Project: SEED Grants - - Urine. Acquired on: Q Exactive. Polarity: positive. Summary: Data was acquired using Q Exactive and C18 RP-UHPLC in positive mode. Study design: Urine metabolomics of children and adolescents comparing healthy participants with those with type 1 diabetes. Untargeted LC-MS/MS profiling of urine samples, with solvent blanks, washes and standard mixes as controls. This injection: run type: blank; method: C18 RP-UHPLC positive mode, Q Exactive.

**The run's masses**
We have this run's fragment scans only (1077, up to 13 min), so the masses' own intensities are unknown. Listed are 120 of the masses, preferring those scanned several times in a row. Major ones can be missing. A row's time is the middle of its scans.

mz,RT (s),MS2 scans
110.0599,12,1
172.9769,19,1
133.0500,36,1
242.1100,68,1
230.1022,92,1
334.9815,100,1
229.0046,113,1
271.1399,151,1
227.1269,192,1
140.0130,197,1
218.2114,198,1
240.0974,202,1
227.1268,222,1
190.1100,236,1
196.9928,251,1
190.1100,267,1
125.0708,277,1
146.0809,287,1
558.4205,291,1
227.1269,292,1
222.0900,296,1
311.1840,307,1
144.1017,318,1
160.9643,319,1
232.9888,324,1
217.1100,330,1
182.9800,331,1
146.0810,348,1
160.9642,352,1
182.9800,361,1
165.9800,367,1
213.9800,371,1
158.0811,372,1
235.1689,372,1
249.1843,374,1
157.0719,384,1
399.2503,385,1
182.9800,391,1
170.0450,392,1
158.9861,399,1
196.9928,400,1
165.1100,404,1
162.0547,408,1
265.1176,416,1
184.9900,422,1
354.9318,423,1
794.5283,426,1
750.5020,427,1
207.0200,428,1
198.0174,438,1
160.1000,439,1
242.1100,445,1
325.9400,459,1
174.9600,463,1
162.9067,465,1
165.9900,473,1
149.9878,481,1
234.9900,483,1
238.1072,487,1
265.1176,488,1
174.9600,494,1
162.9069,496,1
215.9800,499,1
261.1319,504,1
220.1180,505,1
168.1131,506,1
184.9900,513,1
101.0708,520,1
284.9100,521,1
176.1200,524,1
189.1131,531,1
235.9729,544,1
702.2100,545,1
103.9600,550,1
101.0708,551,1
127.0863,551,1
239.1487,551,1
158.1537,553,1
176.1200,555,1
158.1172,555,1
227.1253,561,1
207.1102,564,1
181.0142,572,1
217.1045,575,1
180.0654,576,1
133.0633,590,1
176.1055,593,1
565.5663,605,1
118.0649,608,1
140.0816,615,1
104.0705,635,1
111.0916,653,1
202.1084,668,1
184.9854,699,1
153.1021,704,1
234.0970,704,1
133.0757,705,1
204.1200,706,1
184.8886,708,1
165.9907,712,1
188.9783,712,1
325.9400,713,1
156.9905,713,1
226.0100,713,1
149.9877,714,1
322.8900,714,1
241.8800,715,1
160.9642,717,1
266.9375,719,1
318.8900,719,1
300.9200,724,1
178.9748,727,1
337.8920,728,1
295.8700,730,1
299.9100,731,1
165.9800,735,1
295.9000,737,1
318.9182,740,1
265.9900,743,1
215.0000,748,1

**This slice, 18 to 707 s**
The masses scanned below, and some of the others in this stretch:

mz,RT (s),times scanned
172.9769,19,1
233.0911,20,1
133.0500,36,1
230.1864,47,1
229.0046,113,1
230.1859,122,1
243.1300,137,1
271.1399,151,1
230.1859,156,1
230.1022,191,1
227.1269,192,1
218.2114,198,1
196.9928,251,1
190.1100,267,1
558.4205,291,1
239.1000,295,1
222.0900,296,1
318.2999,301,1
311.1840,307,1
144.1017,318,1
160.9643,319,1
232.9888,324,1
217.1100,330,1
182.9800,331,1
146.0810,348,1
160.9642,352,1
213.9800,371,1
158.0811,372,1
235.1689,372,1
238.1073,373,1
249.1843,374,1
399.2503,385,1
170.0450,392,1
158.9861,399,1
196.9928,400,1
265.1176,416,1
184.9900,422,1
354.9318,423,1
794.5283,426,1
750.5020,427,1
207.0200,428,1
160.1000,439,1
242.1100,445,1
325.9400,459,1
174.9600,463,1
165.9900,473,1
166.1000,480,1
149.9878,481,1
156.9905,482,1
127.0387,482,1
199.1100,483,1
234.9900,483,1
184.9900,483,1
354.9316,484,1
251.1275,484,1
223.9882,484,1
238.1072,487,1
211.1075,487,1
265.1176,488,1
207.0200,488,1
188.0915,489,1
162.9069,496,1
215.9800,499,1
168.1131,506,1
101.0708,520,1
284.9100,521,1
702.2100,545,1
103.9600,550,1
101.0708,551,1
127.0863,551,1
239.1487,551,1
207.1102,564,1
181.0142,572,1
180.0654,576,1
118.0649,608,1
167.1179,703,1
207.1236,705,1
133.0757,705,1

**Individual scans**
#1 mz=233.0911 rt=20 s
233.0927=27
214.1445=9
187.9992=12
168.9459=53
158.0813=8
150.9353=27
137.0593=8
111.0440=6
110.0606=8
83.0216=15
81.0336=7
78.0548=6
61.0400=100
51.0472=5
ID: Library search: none. No formula scored well. By mass alone: 158.0813 C7H12NO3+, 111.0440 C6H7O2+, 110.0606 C6H8NO+, 81.0336 C5H5O+, 78.0548 C2H8NO2+.

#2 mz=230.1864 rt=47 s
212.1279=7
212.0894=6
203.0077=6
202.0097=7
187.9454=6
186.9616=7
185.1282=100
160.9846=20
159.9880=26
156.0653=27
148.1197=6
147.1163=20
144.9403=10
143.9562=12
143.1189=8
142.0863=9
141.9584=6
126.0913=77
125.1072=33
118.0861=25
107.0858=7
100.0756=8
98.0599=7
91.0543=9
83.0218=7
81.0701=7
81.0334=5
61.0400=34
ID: Best ion formula, uncertain: C11H24N3O2+. (p = 0.57).
Assigned peaks:
81.0334 C5H5O+
81.0701 C6H9+
91.0543 C7H7+
98.0599 C5H8NO+
100.0756 C5H10NO+
107.0858 C8H11+
118.0861 C5H12NO2+
125.1072 C7H13N2+
126.0913 C7H12NO+
142.0863 C7H12NO2+ (loss of C4H12N2)
185.1282 C9H17N2O2+ (loss of C2H7N)

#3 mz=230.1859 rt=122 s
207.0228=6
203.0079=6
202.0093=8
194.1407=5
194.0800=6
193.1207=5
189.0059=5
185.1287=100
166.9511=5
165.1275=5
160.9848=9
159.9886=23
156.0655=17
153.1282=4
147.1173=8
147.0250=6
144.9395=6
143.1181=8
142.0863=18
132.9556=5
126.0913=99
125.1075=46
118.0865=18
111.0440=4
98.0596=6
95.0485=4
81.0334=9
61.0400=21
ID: Best ion formula, uncertain: C11H24N3O2+. (p = 0.57).
Assigned peaks:
81.0334 C5H5O+
95.0485 C6H7O+
98.0596 C5H8NO+
111.0440 C6H7O2+
118.0865 C5H12NO2+
125.1075 C7H13N2+
126.0913 C7H12NO+
142.0863 C7H12NO2+ (loss of C4H12N2)
143.1181 C7H15N2O+ (loss of C4H9NO)
153.1282 C10H17O+ (loss of CH7N3O)
185.1287 C9H17N2O2+ (loss of C2H7N)

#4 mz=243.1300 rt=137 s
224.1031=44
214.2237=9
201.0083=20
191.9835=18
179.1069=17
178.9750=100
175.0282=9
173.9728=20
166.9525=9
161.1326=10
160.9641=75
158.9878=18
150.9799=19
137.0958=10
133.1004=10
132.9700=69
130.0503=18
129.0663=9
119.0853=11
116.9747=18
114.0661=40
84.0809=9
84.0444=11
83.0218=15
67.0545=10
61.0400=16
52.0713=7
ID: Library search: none. No formula scored well. By mass alone: 84.0809 C5H10N+.

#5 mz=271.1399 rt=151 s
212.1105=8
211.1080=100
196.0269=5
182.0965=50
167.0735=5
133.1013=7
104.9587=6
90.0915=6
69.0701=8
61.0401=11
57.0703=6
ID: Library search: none. No formula scored well. By mass alone: 133.1013 C10H13+, 90.0915 C4H12NO+, 69.0701 C5H9+, 57.0703 C4H9+.

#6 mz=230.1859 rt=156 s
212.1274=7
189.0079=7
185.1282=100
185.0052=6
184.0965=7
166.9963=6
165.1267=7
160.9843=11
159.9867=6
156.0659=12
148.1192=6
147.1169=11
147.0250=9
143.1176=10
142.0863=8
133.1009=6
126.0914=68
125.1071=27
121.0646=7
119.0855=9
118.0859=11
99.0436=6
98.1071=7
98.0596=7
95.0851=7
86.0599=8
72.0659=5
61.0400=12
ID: Best ion formula, uncertain: C11H24N3O2+. (p = 0.57).
Assigned peaks:
86.0599 C4H8NO+
95.0851 C7H11+
98.0596 C5H8NO+
99.0436 C5H7O2+
118.0859 C5H12NO2+
119.0855 C9H11+
121.0646 C8H9O+
125.1071 C7H13N2+
126.0914 C7H12NO+
133.1009 C10H13+
142.0863 C7H12NO2+ (loss of C4H12N2)
143.1176 C7H15N2O+ (loss of C4H9NO)
185.1282 C9H17N2O2+ (loss of C2H7N)

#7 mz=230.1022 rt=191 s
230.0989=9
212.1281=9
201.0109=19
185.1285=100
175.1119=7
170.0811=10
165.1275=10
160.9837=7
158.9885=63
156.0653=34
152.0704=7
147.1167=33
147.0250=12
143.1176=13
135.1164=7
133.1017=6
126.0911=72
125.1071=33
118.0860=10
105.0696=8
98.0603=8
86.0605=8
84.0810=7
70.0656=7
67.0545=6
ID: Best ion formula, uncertain: C10H16NO5+. This ion alone may not settle the call. Much of the strong signal is not assigned to this ion.

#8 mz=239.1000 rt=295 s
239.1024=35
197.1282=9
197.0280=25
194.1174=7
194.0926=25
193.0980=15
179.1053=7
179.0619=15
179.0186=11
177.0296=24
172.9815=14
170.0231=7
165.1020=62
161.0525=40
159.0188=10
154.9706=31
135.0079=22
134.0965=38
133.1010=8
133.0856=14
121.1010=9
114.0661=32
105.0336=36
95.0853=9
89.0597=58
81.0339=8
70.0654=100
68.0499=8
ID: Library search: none. No formula scored well. Losses from the precursor: C6H6 to 161.0525. By mass alone: 114.0661 C4H8N3O+, 89.0597 C4H9O2+, 81.0339 C5H5O+, 70.0654 C4H8N+, 68.0499 C4H6N+. Possible markers: 89.0597 (polyethylene glycol unit), 70.0654 (proline immonium).

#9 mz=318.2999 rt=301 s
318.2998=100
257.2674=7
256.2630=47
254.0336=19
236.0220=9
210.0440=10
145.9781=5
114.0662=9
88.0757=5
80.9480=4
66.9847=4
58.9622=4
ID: Ion formula C18H40NO3+; adduct and structure open.

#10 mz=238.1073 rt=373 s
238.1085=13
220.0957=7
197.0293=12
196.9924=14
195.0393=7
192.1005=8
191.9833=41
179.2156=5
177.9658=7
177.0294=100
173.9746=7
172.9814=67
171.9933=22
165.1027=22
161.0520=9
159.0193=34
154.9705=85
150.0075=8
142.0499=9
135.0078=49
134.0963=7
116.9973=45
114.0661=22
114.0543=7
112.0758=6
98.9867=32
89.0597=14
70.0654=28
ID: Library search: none. No formula scored well. By mass alone: 165.1027 C9H13N2O+, 142.0499 C6H8NO3+, 134.0963 C9H12N+, 114.0661 C4H8N3O+, 114.0543 C5H8NO2+, 112.0758 C6H10NO+, 89.0597 C4H9O2+, 70.0654 C4H8N+. Possible markers: 70.0654 (proline immonium).

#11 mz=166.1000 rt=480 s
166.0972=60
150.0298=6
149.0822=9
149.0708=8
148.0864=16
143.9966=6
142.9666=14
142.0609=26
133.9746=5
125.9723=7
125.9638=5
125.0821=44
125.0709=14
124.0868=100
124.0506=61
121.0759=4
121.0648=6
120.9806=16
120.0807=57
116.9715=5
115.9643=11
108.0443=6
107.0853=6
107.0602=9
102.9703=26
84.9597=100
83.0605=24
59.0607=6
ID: Ion C8H12N3O+, likely [M+H]+ of C8H11N3O; structure open.

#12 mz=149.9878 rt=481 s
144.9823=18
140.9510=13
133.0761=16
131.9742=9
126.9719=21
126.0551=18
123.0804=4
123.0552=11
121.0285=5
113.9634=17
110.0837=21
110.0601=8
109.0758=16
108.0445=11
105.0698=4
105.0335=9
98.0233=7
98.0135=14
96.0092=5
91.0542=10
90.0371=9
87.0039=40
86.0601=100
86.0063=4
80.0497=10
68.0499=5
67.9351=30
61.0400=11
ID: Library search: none. No formula scored well.

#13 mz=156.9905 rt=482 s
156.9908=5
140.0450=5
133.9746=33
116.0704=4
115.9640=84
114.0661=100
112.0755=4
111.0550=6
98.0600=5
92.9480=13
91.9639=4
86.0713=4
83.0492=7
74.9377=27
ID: Reads as inorganic or metal-containing ion. A better scan would help confirm this. (p = 0.78)

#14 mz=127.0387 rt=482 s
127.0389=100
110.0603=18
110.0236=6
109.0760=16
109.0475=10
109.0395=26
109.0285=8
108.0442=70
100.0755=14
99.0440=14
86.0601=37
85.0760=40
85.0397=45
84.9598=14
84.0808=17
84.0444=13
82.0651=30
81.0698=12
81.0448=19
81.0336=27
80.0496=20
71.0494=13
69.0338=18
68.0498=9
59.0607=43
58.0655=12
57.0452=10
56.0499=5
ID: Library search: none. No formula scored well. Losses from the precursor: H2O to 109.0285, CO to 99.0440, CH2O2 to 81.0336. By mass alone: 109.0285 C6H5O2+, 99.0440 C5H7O2+, 85.0397 C3H5N2O+, 81.0448 C4H5N2+, 81.0336 C5H5O+, 71.0494 C4H7O+, 69.0338 C4H5O+, 57.0452 C2H5N2+.

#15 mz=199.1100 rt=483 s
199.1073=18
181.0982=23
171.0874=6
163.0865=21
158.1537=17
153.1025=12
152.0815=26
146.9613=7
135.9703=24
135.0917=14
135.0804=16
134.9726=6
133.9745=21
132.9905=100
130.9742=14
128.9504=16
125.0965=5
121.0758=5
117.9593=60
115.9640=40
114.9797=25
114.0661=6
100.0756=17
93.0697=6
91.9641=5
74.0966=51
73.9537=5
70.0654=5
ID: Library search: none. No formula scored well. By mass alone: 135.0804 C9H11O+, 93.0697 C7H9+, 74.0966 C4H12N+, 70.0654 C4H8N+.

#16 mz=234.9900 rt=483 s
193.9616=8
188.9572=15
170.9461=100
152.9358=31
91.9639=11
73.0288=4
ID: Reads as inorganic or metal-containing ion. (p = 0.80)

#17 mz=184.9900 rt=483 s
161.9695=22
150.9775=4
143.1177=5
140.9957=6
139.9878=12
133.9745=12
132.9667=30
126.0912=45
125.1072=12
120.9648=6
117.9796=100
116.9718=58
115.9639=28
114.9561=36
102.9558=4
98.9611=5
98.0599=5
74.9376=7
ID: Reads as inorganic or metal-containing ion. (p = 0.80)

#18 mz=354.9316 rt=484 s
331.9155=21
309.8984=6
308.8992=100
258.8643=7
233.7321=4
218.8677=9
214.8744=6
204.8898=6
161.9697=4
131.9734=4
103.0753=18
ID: Reads as inorganic or metal-containing ion. (p = 0.80)

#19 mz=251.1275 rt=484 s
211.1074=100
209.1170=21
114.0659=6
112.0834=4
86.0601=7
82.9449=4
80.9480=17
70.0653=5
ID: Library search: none. No formula scored well. Losses from the precursor: C2H2O to 209.1170. By mass alone: 114.0659 C4H8N3O+, 86.0601 C4H8NO+, 70.0653 C4H8N+.

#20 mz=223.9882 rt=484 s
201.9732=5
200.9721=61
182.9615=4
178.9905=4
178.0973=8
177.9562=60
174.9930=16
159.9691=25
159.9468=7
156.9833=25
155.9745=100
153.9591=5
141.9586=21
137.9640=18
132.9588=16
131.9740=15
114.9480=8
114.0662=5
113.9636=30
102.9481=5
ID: Reads as inorganic or metal-containing ion. (p = 0.80)

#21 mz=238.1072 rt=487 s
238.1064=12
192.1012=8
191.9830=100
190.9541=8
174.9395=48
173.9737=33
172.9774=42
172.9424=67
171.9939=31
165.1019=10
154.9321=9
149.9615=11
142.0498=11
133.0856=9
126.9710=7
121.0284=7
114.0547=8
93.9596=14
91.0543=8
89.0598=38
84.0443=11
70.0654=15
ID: Best ion formula, uncertain: C12H16NO4+. This spectrum alone may not be enough to confirm it. Much of the strong signal is not assigned to this ion.

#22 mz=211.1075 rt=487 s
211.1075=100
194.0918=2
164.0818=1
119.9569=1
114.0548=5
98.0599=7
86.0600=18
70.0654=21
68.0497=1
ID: [M+H]+ of C10H14N2O3; a weak lead is Cyclic-Pro-hyp, O=C1C2CC(O)CN2C(=O)C2CCCN12 or something close to it. (p = 0.61). Likely class: Carboxylic acids and derivatives.
Assigned peaks:
68.0497 C4H6N+
70.0654 C4H8N+
86.0600 C4H8NO+
98.0599 C5H8NO+
114.0548 C5H8NO2+ (loss of C5H7NO)
211.1075 precursor

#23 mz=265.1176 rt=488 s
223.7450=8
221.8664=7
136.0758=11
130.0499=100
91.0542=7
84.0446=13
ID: [M+H]+ of C13H16N2O4; best candidate, uncertain: Phenylacetylglutamine, NC(=O)CCC(NC(=O)Cc1ccccc1)C(=O)O. (p = 0.56).
Assigned peaks:
84.0446 C4H6NO+
91.0542 C7H7+
130.0499 C5H8NO3+
136.0758 C8H10NO+
Possible structures for C13H16N2O4 [M+H]+ (probability):
Phenylacetylglutamine, NC(=O)CCC(NC(=O)Cc1ccccc1)C(=O)O, p=0.56
other, p=0.44

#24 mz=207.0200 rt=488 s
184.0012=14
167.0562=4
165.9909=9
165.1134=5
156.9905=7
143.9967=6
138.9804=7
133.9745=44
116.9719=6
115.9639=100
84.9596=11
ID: Reads as inorganic or metal-containing ion. A better scan would help confirm this. (p = 0.78)

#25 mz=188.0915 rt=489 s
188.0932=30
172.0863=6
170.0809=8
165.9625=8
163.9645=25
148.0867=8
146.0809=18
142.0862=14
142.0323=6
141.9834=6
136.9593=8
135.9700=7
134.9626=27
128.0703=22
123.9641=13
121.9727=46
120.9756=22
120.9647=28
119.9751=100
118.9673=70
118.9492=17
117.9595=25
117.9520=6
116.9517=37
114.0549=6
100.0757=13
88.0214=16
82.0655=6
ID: Best ion formula, uncertain: C8H14NO4+. Much of the strong signal is not assigned to this ion.

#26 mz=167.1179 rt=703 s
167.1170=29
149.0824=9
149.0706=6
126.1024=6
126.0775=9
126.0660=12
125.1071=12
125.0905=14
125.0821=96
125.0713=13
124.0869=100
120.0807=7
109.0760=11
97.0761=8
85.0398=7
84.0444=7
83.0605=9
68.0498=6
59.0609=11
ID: Best ion formula, uncertain: C9H15N2O+. This ion alone may not settle the call.

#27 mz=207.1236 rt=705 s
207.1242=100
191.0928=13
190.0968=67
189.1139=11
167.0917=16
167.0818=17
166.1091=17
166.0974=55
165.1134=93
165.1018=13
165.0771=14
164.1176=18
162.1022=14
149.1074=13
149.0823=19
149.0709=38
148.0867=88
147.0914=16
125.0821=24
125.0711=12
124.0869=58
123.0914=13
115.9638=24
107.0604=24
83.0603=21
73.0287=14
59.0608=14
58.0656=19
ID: Ion formula C10H15N4O+; adduct and structure open. A better scan would help confirm this. (p = 0.98).
Assigned peaks:
58.0656 C3H8N+
59.0608 C2H7N2+
83.0603 C4H7N2+
107.0604 C6H7N2+
123.0914 C7H11N2+ (loss of C3H4N2O)
124.0869 C6H10N3+ (loss of C4H5NO)
125.0711 C6H9N2O+ (loss of C4H6N2)
125.0821 C5H9N4+ (loss of C5H6O)
147.0914 C9H11N2+ (loss of CH4N2O)
148.0867 C8H10N3+ (loss of C2H5NO)
149.0709 C8H9N2O+ (loss of C2H6N2)
149.0823 C7H9N4+ (loss of C3H6O)
149.1074 C9H13N2+ (loss of CH2N2O)
162.1022 C9H12N3+ (loss of CH3NO)
164.1176 C9H14N3+ (loss of HNCO)
165.0771 C7H9N4O+ (loss of C3H6)
165.1018 C9H13N2O+ (loss of CH2N2)
165.1134 C8H13N4+ (loss of C2H2O)
166.0974 C8H12N3O+ (loss of C2H3N)
166.1091 C9H14N2O+•
167.0917 C7H11N4O+ (loss of C3H4)
189.1139 C10H13N4+ (loss of H2O)
190.0968 C10H12N3O+ (loss of NH3)
191.0928 C9H11N4O+ (loss of CH4)
207.1242 precursor

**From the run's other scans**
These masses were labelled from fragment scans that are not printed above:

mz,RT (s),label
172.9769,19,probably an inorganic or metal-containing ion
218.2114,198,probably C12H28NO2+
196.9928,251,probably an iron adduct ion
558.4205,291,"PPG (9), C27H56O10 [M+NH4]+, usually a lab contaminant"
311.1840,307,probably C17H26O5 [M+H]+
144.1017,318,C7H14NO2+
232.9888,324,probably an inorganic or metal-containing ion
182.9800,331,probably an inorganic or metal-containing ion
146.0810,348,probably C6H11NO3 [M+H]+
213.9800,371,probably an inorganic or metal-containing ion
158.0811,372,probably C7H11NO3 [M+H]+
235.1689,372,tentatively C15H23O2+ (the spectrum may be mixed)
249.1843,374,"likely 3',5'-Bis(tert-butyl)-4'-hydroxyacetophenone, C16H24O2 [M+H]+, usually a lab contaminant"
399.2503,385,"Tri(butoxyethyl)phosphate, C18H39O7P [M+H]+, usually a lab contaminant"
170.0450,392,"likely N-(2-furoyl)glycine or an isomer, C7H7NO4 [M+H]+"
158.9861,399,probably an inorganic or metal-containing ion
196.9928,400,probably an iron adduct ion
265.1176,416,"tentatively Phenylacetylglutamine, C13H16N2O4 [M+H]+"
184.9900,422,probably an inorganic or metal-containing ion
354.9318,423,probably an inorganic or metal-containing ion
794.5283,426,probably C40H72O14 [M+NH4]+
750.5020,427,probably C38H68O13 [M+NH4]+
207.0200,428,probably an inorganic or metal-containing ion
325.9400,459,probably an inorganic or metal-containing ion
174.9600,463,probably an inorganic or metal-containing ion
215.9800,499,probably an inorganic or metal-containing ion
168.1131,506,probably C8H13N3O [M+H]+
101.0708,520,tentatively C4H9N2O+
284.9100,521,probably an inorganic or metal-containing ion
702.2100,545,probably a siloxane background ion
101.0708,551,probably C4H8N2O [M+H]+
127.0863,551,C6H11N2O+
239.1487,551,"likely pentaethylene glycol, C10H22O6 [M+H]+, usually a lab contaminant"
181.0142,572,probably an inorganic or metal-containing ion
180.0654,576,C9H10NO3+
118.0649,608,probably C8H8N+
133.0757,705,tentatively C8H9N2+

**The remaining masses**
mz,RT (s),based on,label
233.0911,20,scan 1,unassigned
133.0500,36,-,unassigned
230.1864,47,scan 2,tentatively C11H24N3O2+
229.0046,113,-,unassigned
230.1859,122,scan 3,tentatively C11H24N3O2+
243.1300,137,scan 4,unassigned
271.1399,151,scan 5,unassigned
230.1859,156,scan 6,tentatively C11H24N3O2+
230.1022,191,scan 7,tentatively C10H16NO5+ (the spectrum may be mixed)
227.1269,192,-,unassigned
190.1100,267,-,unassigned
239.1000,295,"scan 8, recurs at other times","unassigned (perhaps background, or a peak's tail)"
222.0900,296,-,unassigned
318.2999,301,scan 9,probably C18H40NO3+
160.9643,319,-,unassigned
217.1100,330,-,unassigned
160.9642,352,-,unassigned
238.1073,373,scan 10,unassigned
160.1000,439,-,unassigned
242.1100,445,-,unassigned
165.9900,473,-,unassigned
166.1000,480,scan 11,probably C8H11N3O [M+H]+
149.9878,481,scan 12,unassigned
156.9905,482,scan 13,probably an inorganic or metal-containing ion
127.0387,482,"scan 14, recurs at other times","unassigned (perhaps background, or a peak's tail)"
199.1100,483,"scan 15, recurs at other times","unassigned (perhaps background, or a peak's tail)"
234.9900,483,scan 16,probably an inorganic or metal-containing ion
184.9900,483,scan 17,probably an inorganic or metal-containing ion
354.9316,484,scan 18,probably an inorganic or metal-containing ion
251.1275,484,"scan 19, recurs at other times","unassigned (perhaps background, or a peak's tail)"
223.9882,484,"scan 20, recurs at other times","probably an inorganic or metal-containing ion (perhaps background, or a peak's tail)"
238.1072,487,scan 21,tentatively C12H16NO4+ (the spectrum may be mixed)
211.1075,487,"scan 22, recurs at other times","tentatively Cyclic-Pro-hyp or an isomer, C10H14N2O3 [M+H]+ (perhaps background, or a peak's tail)"
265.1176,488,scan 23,"tentatively Phenylacetylglutamine, C13H16N2O4 [M+H]+"
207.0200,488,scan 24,probably an inorganic or metal-containing ion
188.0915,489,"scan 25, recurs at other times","tentatively C8H14NO4+ (the spectrum may be mixed) (perhaps background, or a peak's tail)"
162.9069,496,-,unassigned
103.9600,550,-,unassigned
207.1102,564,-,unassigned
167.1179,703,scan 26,tentatively C9H15N2O+
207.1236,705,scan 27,probably C10H15N4O+